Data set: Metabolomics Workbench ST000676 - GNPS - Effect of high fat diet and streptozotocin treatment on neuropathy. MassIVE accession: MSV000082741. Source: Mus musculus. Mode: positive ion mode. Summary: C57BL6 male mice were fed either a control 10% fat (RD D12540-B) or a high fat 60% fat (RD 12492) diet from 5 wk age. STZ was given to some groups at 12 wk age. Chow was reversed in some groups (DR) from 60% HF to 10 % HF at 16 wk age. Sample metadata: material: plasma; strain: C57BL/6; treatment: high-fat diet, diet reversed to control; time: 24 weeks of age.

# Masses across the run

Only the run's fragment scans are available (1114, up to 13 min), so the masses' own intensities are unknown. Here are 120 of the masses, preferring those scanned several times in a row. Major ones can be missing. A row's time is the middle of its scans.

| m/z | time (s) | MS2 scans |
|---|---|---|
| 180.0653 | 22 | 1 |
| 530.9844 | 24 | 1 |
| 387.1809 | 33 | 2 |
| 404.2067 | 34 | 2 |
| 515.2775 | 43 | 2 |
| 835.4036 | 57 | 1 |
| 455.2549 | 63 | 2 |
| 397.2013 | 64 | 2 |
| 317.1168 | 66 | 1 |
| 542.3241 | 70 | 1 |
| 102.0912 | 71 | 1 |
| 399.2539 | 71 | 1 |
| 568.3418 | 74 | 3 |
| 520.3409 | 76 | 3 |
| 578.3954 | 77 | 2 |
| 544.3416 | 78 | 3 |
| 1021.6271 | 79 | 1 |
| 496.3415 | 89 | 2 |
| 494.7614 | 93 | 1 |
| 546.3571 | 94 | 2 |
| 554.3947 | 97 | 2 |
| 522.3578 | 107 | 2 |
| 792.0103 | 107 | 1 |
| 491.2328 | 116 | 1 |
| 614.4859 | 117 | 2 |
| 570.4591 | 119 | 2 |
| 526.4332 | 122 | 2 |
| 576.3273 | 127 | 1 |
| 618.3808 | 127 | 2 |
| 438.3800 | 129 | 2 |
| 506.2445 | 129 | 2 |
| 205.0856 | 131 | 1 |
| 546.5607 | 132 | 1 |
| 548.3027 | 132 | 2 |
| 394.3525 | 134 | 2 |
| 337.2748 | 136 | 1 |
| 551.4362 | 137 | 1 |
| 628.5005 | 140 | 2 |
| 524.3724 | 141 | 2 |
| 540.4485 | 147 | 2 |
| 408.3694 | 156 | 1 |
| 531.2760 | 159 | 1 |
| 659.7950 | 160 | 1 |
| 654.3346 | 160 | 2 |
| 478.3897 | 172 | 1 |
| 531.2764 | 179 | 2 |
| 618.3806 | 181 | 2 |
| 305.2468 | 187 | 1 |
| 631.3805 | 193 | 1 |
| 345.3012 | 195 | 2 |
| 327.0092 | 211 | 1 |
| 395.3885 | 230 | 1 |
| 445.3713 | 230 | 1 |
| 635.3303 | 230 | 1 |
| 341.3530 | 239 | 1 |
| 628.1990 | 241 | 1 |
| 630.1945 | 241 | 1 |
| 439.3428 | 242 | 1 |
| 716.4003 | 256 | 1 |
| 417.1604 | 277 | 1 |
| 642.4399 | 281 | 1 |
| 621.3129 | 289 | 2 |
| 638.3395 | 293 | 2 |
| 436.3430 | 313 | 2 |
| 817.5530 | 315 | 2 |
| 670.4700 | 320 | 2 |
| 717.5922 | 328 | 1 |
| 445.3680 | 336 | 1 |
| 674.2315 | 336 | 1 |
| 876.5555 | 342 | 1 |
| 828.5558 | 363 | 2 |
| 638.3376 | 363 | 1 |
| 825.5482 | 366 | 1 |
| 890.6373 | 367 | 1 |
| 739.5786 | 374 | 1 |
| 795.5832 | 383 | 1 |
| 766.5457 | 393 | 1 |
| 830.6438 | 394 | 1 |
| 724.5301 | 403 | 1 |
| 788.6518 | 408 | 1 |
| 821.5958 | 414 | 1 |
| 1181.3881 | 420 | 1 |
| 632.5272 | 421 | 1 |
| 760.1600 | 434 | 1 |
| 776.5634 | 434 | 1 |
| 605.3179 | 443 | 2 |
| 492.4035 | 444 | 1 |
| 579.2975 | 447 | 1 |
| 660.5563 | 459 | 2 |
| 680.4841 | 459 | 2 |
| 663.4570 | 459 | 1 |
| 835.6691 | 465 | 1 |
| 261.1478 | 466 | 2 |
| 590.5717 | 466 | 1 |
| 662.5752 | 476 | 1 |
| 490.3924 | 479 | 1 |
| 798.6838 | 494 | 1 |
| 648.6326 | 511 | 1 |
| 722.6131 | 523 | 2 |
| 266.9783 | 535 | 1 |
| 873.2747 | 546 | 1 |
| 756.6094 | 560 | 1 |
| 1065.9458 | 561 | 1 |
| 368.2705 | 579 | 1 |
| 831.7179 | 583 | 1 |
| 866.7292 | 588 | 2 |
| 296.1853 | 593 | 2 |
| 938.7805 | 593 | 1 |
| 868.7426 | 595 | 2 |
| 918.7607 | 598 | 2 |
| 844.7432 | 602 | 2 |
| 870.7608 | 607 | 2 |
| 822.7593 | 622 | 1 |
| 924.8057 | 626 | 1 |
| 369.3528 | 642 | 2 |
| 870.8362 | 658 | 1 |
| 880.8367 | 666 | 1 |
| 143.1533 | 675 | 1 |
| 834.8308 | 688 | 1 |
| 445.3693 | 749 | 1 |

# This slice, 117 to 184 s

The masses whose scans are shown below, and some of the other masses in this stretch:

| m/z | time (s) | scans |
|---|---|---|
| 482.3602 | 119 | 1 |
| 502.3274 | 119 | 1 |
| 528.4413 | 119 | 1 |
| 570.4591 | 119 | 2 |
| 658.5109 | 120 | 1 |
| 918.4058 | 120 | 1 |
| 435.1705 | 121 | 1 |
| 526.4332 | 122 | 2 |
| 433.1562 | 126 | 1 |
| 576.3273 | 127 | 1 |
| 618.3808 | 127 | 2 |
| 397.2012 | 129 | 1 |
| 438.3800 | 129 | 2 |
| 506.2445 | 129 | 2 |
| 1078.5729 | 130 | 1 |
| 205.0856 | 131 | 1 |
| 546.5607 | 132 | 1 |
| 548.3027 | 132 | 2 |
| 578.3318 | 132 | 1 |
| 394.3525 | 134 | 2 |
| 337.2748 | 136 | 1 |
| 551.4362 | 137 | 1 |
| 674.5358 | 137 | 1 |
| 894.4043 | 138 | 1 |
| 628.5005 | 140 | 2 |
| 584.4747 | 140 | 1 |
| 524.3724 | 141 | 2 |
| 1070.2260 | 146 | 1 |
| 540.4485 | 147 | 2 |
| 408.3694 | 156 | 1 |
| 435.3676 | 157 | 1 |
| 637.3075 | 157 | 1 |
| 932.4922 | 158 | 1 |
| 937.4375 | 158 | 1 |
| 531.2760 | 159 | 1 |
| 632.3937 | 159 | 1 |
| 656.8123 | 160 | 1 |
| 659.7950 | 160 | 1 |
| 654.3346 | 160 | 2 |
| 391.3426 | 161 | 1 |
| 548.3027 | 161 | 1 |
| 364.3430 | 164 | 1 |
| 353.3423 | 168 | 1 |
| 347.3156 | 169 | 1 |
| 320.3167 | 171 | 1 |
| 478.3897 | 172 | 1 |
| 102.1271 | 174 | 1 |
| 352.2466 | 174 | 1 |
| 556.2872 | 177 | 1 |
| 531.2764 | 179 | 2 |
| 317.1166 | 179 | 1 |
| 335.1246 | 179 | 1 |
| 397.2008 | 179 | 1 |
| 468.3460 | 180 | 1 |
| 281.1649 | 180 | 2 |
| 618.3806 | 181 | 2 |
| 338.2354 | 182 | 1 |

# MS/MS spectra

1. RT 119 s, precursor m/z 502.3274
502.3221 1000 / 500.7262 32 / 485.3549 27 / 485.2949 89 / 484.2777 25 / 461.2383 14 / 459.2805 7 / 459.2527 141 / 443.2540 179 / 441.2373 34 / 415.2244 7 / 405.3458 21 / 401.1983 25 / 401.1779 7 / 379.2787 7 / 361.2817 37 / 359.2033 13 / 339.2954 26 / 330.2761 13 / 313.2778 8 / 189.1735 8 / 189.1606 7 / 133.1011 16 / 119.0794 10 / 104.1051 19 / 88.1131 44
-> Ion formula C24H50NNaO6P+; adduct and structure open. A better scan would help confirm this.

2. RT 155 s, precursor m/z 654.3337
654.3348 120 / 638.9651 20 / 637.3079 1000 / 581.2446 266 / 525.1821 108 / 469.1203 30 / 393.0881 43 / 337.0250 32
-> Tentatively CC(C)(C)c1ccc(OP2(=O)OCC3(CO2)COP(=O)(Oc2ccc(C(C)(C)C)cc2C(C)(C)C)OC3)c(C(C)(C)C)c1 (C33H50O8P2, [M+NH4]+).
Peak assignments: 525.1821 = C25H35O8P2+ (C8H19N lost); 581.2446 = C29H43O8P2+ (C4H11N lost); 637.3079 = C33H51O8P2+ (NH3 lost); 654.3348 = C33H54NO8P2+ precursor
Chance of each structure for C33H50O8P2 [M+NH4]+: CC(C)(C)c1ccc(OP2(=O)OCC3(CO2)COP(=O)(Oc2ccc(C(C)(C)C)cc2C(C)(C)C)OC3)c(C(C)(C)C)c1 63%; other 37%

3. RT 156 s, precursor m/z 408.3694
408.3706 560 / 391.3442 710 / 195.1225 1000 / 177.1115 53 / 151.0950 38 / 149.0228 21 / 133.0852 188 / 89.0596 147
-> Tentatively 2-[2-[2-(2-tetradecoxyethoxy)ethoxy]ethoxy]ethanol, CCCCCCCCCCCCCCOCCOCCOCCOCCO or a related isomer (C22H46O5, [M+NH4]+). Class: Organooxygen compounds.
Peak assignments: 195.1225 = C8H19O5+; 408.3706 = C22H50NO5+ precursor

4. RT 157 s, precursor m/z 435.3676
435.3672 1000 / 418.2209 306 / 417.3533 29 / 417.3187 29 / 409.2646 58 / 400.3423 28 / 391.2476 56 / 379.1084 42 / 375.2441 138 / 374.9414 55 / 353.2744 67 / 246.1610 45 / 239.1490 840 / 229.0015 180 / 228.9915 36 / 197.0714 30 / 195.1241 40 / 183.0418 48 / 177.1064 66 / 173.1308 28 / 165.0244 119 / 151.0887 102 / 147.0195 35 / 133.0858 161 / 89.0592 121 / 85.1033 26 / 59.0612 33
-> Best ion formula, uncertain: C24H51O6+.
Peak assignments: 239.1490 = C10H23O6+ (C14H28 lost); 435.3672 = C24H51O6+ precursor
Chance of each structure for C24H50O6 [M+H]+: CCCCCCCCCCCCCCOCCOCCOCCOCCOCCO 40%; other 60%

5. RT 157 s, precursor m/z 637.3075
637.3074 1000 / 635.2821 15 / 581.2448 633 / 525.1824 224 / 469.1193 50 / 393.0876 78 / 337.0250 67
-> Appears at about the same time as scan 2, and the two masses fit one molecule, C33H50O8P2, as [M+NH4]+ there and [M+H]+ here. That would make the ion C33H51O8P2+.
Peak assignments: 393.0876 = C15H23O8P2+; 469.1193 = C21H27O8P2+ (C12H24 lost); 525.1824 = C25H35O8P2+ (C8H16 lost); 581.2448 = C29H43O8P2+ (C4H8 lost); 637.3074 = C33H51O8P2+ precursor

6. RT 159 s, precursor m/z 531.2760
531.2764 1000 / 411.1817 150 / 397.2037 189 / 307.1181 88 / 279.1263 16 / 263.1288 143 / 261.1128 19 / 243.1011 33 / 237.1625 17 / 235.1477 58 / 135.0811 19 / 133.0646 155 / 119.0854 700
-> Best ion formula, uncertain: C33H39O6+. This ion alone may not settle the call.
Peak assignments: 119.0854 = C9H11+; 133.0646 = C9H9O+; 235.1477 = C18H19+; 243.1011 = C15H15O3+; 263.1288 = C15H19O4+; 307.1181 = C16H19O6+; 411.1817 = C24H27O6+ (C9H12 lost); 531.2764 = C33H39O6+ precursor

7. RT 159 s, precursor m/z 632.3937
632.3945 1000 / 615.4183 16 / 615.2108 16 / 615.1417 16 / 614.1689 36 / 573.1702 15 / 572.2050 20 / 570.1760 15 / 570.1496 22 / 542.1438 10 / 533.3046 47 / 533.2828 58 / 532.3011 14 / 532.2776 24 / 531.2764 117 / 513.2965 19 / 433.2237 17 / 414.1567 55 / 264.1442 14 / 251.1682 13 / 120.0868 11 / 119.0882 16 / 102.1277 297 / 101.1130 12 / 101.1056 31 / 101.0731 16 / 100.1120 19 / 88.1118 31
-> Small ions: 102.1277 C6H16N+, 100.1120 C6H14N+, 88.1118 C5H14N+.

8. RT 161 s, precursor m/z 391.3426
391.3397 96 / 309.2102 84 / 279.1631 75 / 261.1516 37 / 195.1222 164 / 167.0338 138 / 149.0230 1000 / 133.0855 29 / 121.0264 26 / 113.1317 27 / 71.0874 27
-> Elutes with scan 3, and the two masses fit one molecule, C22H46O5, as [M+NH4]+ there and [M+H]+ here. The ion is then C22H47O5+.

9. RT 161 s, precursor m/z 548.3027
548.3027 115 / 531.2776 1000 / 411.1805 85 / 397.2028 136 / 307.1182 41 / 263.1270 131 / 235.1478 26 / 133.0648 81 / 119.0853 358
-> Likely formula C33H38O6 ([M+NH4]+, ion C33H42NO6+).

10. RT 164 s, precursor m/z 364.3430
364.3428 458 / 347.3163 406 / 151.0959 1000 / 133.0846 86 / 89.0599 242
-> [M+NH4]+ of C20H42O4; probably 2-[2-(2-tetradecoxyethoxy)ethoxy]ethanol, CCCCCCCCCCCCCCOCCOCCOCCO or a near isomer.
Peak assignments: 151.0959 = C6H15O4+; 347.3163 = C20H43O4+ (NH3 lost); 364.3428 = C20H46NO4+ precursor

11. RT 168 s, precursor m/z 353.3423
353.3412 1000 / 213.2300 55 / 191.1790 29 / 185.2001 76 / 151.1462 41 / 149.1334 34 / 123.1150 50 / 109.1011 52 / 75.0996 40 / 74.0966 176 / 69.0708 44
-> Small ions: 149.1334 C11H17+, 109.1011 C8H13+, 74.0966 C4H12N+, 69.0708 C5H9+.

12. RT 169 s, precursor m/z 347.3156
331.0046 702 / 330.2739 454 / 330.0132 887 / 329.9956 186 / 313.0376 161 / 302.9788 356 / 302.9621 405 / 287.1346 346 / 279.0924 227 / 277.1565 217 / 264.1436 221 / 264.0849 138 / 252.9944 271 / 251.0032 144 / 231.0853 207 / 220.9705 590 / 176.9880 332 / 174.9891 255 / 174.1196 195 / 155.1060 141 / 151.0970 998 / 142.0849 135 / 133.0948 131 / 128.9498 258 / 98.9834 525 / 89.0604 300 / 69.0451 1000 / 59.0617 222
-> Best ion formula, uncertain: C20H43O4+. A better scan would help confirm this.

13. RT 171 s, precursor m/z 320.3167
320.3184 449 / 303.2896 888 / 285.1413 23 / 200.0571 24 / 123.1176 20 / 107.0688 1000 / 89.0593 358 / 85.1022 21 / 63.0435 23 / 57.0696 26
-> Tentatively 2-(2-tetradecoxyethoxy)ethanol, CCCCCCCCCCCCCCOCCOCCO or a related isomer (C18H38O3, [M+NH4]+).
Peak assignments: 107.0688 = C4H11O3+; 303.2896 = C18H39O3+ (NH3 lost); 320.3184 = C18H42NO3+ precursor

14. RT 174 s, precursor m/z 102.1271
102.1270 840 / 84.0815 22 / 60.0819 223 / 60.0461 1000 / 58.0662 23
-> Best ion formula, uncertain: C6H16N+.

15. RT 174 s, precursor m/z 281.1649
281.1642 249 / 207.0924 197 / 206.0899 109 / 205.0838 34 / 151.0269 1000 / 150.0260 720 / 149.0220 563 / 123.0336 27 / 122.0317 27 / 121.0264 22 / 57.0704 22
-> Best ion formula, uncertain: C16H23O4+. What was isolated is the M+2 isotope of that ion.

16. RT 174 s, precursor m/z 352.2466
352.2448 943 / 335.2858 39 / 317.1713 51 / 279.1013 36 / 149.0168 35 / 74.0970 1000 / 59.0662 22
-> Best ion formula, uncertain: C20H34NO4+. A better scan would help confirm this.
Peak assignments: 74.0970 = C4H12N+; 352.2448 = C20H34NO4+ precursor

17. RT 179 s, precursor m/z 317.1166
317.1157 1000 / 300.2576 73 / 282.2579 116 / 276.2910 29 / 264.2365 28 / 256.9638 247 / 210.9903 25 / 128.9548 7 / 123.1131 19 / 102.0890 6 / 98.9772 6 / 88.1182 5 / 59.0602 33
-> Best ion formula, uncertain: C16H22KO4+. This ion alone may not settle the call.

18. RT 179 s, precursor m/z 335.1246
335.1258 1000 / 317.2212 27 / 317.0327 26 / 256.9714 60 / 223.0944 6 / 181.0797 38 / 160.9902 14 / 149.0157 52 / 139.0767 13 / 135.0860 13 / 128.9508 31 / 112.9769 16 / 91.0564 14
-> Ion formula C19H20NaO4+; adduct and structure open. This ion alone may not settle the call.

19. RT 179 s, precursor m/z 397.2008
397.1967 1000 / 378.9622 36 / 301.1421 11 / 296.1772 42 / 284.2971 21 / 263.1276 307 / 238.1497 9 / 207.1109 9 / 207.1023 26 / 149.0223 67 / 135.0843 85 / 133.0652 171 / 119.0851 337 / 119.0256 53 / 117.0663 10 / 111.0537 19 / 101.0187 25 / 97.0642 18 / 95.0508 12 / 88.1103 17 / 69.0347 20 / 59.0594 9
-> Ion formula C24H29O5+; adduct and structure open.
Peak assignments: 97.0642 = C6H9O+; 119.0851 = C9H11+; 133.0652 = C9H9O+; 149.0223 = C8H5O3+; 207.1023 = C12H15O3+ (C12H14O2 lost); 263.1276 = C15H19O4+ (C9H10O lost); 296.1772 = C20H24O2+•; 397.1967 = C24H29O5+ precursor
Chance of each structure for C24H30O6 [M+H-H2O]+: Dimethyldibenzylidene sorbitol, Cc1ccc(C2OC3COC(c4ccc(C)c(C)c4)OC3C(C(O)CO)O2)cc1C 21%; Cc1ccc(C)c(C2OC3COC(c4cc(C)ccc4C)OC3C(C(O)CO)O2)c1 4%; other 75%

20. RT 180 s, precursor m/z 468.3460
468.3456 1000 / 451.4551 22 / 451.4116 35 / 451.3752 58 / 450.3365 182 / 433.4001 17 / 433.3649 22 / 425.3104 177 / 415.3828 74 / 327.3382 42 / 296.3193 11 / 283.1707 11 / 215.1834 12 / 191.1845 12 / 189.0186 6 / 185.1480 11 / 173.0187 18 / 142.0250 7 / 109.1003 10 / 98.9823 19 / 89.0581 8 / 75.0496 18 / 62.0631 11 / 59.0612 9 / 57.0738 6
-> Ion formula C23H51NO6P+; adduct and structure open. A better scan would help confirm this.

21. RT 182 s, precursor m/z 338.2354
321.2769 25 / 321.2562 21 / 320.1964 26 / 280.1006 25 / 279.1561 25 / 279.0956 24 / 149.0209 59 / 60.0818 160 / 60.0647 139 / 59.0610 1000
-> Small ions: 60.0818 C3H10N+, 59.0610 C2H7N2+. Ranked ion formulas (unconfirmed): C20H28N5+ 0.17.

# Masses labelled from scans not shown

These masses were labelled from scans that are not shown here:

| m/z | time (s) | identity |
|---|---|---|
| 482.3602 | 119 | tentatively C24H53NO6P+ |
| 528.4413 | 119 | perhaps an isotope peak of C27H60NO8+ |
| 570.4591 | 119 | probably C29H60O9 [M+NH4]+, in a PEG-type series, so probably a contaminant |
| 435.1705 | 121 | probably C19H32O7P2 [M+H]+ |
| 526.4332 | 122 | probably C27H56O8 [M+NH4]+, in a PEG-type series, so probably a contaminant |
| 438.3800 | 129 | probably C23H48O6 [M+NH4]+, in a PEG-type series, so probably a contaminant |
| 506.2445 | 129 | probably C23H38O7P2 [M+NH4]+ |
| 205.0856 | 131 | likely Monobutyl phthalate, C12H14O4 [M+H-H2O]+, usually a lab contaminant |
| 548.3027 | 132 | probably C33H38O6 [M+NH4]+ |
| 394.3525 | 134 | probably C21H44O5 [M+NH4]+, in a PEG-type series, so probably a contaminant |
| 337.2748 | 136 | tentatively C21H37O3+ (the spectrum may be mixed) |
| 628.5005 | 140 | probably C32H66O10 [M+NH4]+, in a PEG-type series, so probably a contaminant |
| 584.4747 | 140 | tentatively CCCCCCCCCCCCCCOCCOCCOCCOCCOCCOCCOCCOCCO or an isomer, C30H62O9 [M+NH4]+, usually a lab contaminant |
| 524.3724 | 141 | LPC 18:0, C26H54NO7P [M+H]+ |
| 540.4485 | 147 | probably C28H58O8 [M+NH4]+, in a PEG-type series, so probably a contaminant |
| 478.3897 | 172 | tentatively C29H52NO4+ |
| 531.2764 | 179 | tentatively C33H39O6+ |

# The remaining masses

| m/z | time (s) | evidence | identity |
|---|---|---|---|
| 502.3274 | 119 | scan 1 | probably C24H50NNaO6P+ |
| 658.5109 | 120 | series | likely an ethoxylated polymer, one of a series 44.026 Da apart in neutral mass |
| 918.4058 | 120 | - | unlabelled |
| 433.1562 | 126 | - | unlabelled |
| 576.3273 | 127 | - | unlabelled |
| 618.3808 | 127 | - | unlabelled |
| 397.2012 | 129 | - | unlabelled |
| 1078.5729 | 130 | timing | probably [2M+NH4]+ of the molecule that gives 548.3027 (C33H38O6) |
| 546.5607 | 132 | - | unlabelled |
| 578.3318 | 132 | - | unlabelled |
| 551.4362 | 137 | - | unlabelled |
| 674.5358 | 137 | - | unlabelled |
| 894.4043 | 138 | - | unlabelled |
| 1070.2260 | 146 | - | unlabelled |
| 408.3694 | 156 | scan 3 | tentatively 2-[2-[2-(2-tetradecoxyethoxy)ethoxy]ethoxy]ethanol or an isomer, C22H46O5 [M+NH4]+, usually a lab contaminant |
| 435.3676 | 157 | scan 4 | tentatively C24H51O6+ |
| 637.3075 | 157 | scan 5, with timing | probably [M+H]+ of the molecule that gives 654.3346 (C33H50O8P2), usually a lab contaminant |
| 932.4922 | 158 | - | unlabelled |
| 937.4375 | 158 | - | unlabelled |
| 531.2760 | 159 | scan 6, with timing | probably [M+H]+ of the molecule that gives 548.3027 (C33H38O6) |
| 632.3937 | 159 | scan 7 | unlabelled |
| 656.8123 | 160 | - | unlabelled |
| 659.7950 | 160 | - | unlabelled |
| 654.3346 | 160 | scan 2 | tentatively CC(C)(C)c1ccc(OP2(=O)OCC3(CO2)COP(=O)(Oc2ccc(C(C)(C)C)cc2C(C)(C)C)OC3)c(C(C)(C)C)c1, C33H50O8P2 [M+NH4]+, usually a lab contaminant |
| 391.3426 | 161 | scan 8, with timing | probably [M+H]+ of the molecule that gives 408.3694 (C22H46O5), usually a lab contaminant |
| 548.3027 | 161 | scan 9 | probably C33H38O6 [M+NH4]+ |
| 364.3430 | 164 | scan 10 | likely 2-[2-(2-tetradecoxyethoxy)ethoxy]ethanol or an isomer, C20H42O4 [M+NH4]+, usually a lab contaminant |
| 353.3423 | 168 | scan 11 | unlabelled |
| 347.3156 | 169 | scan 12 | tentatively C20H43O4+ |
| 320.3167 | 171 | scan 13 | tentatively 2-(2-tetradecoxyethoxy)ethanol or an isomer, C18H38O3 [M+NH4]+, usually a lab contaminant |
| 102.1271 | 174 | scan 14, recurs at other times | tentatively C6H16N+ (perhaps background, or a peak's tail) |
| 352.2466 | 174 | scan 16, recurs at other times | tentatively C20H34NO4+ (perhaps background, or a peak's tail) |
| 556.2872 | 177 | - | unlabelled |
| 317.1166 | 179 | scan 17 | tentatively C16H22KO4+ |
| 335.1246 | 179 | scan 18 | probably C19H20NaO4+ |
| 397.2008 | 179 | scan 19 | C24H29O5+ |
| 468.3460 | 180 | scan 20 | probably C23H51NO6P+ |
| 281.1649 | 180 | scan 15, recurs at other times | perhaps an isotope peak of C16H23O4+ (perhaps background, or a peak's tail) |
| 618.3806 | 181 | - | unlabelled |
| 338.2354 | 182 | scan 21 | unlabelled |

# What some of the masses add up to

- At 132 s, 2 masses probably come from one molecule, C33H38O6: 548.3027 [M+NH4]+ and 1078.5729 [2M+NH4]+.
- At 156 s, 2 masses probably come from one molecule, tentatively 2-[2-[2-(2-tetradecoxyethoxy)ethoxy]ethoxy]ethanol or an isomer (C22H46O5), usually a lab contaminant: 408.3694 [M+NH4]+ and 391.3426 [M+H]+.
- At 160 s, 2 masses probably come from one molecule, tentatively CC(C)(C)c1ccc(OP2(=O)OCC3(CO2)COP(=O)(Oc2ccc(C(C)(C)C)cc2C(C)(C)C)OC3)c(C(C)(C)C)c1 (C33H50O8P2), usually a lab contaminant: 654.3346 [M+NH4]+ and 637.3075 [M+H]+.
- At 161 s, 2 masses probably come from one molecule, C33H38O6: 548.3027 [M+NH4]+ and 531.2760 [M+H]+.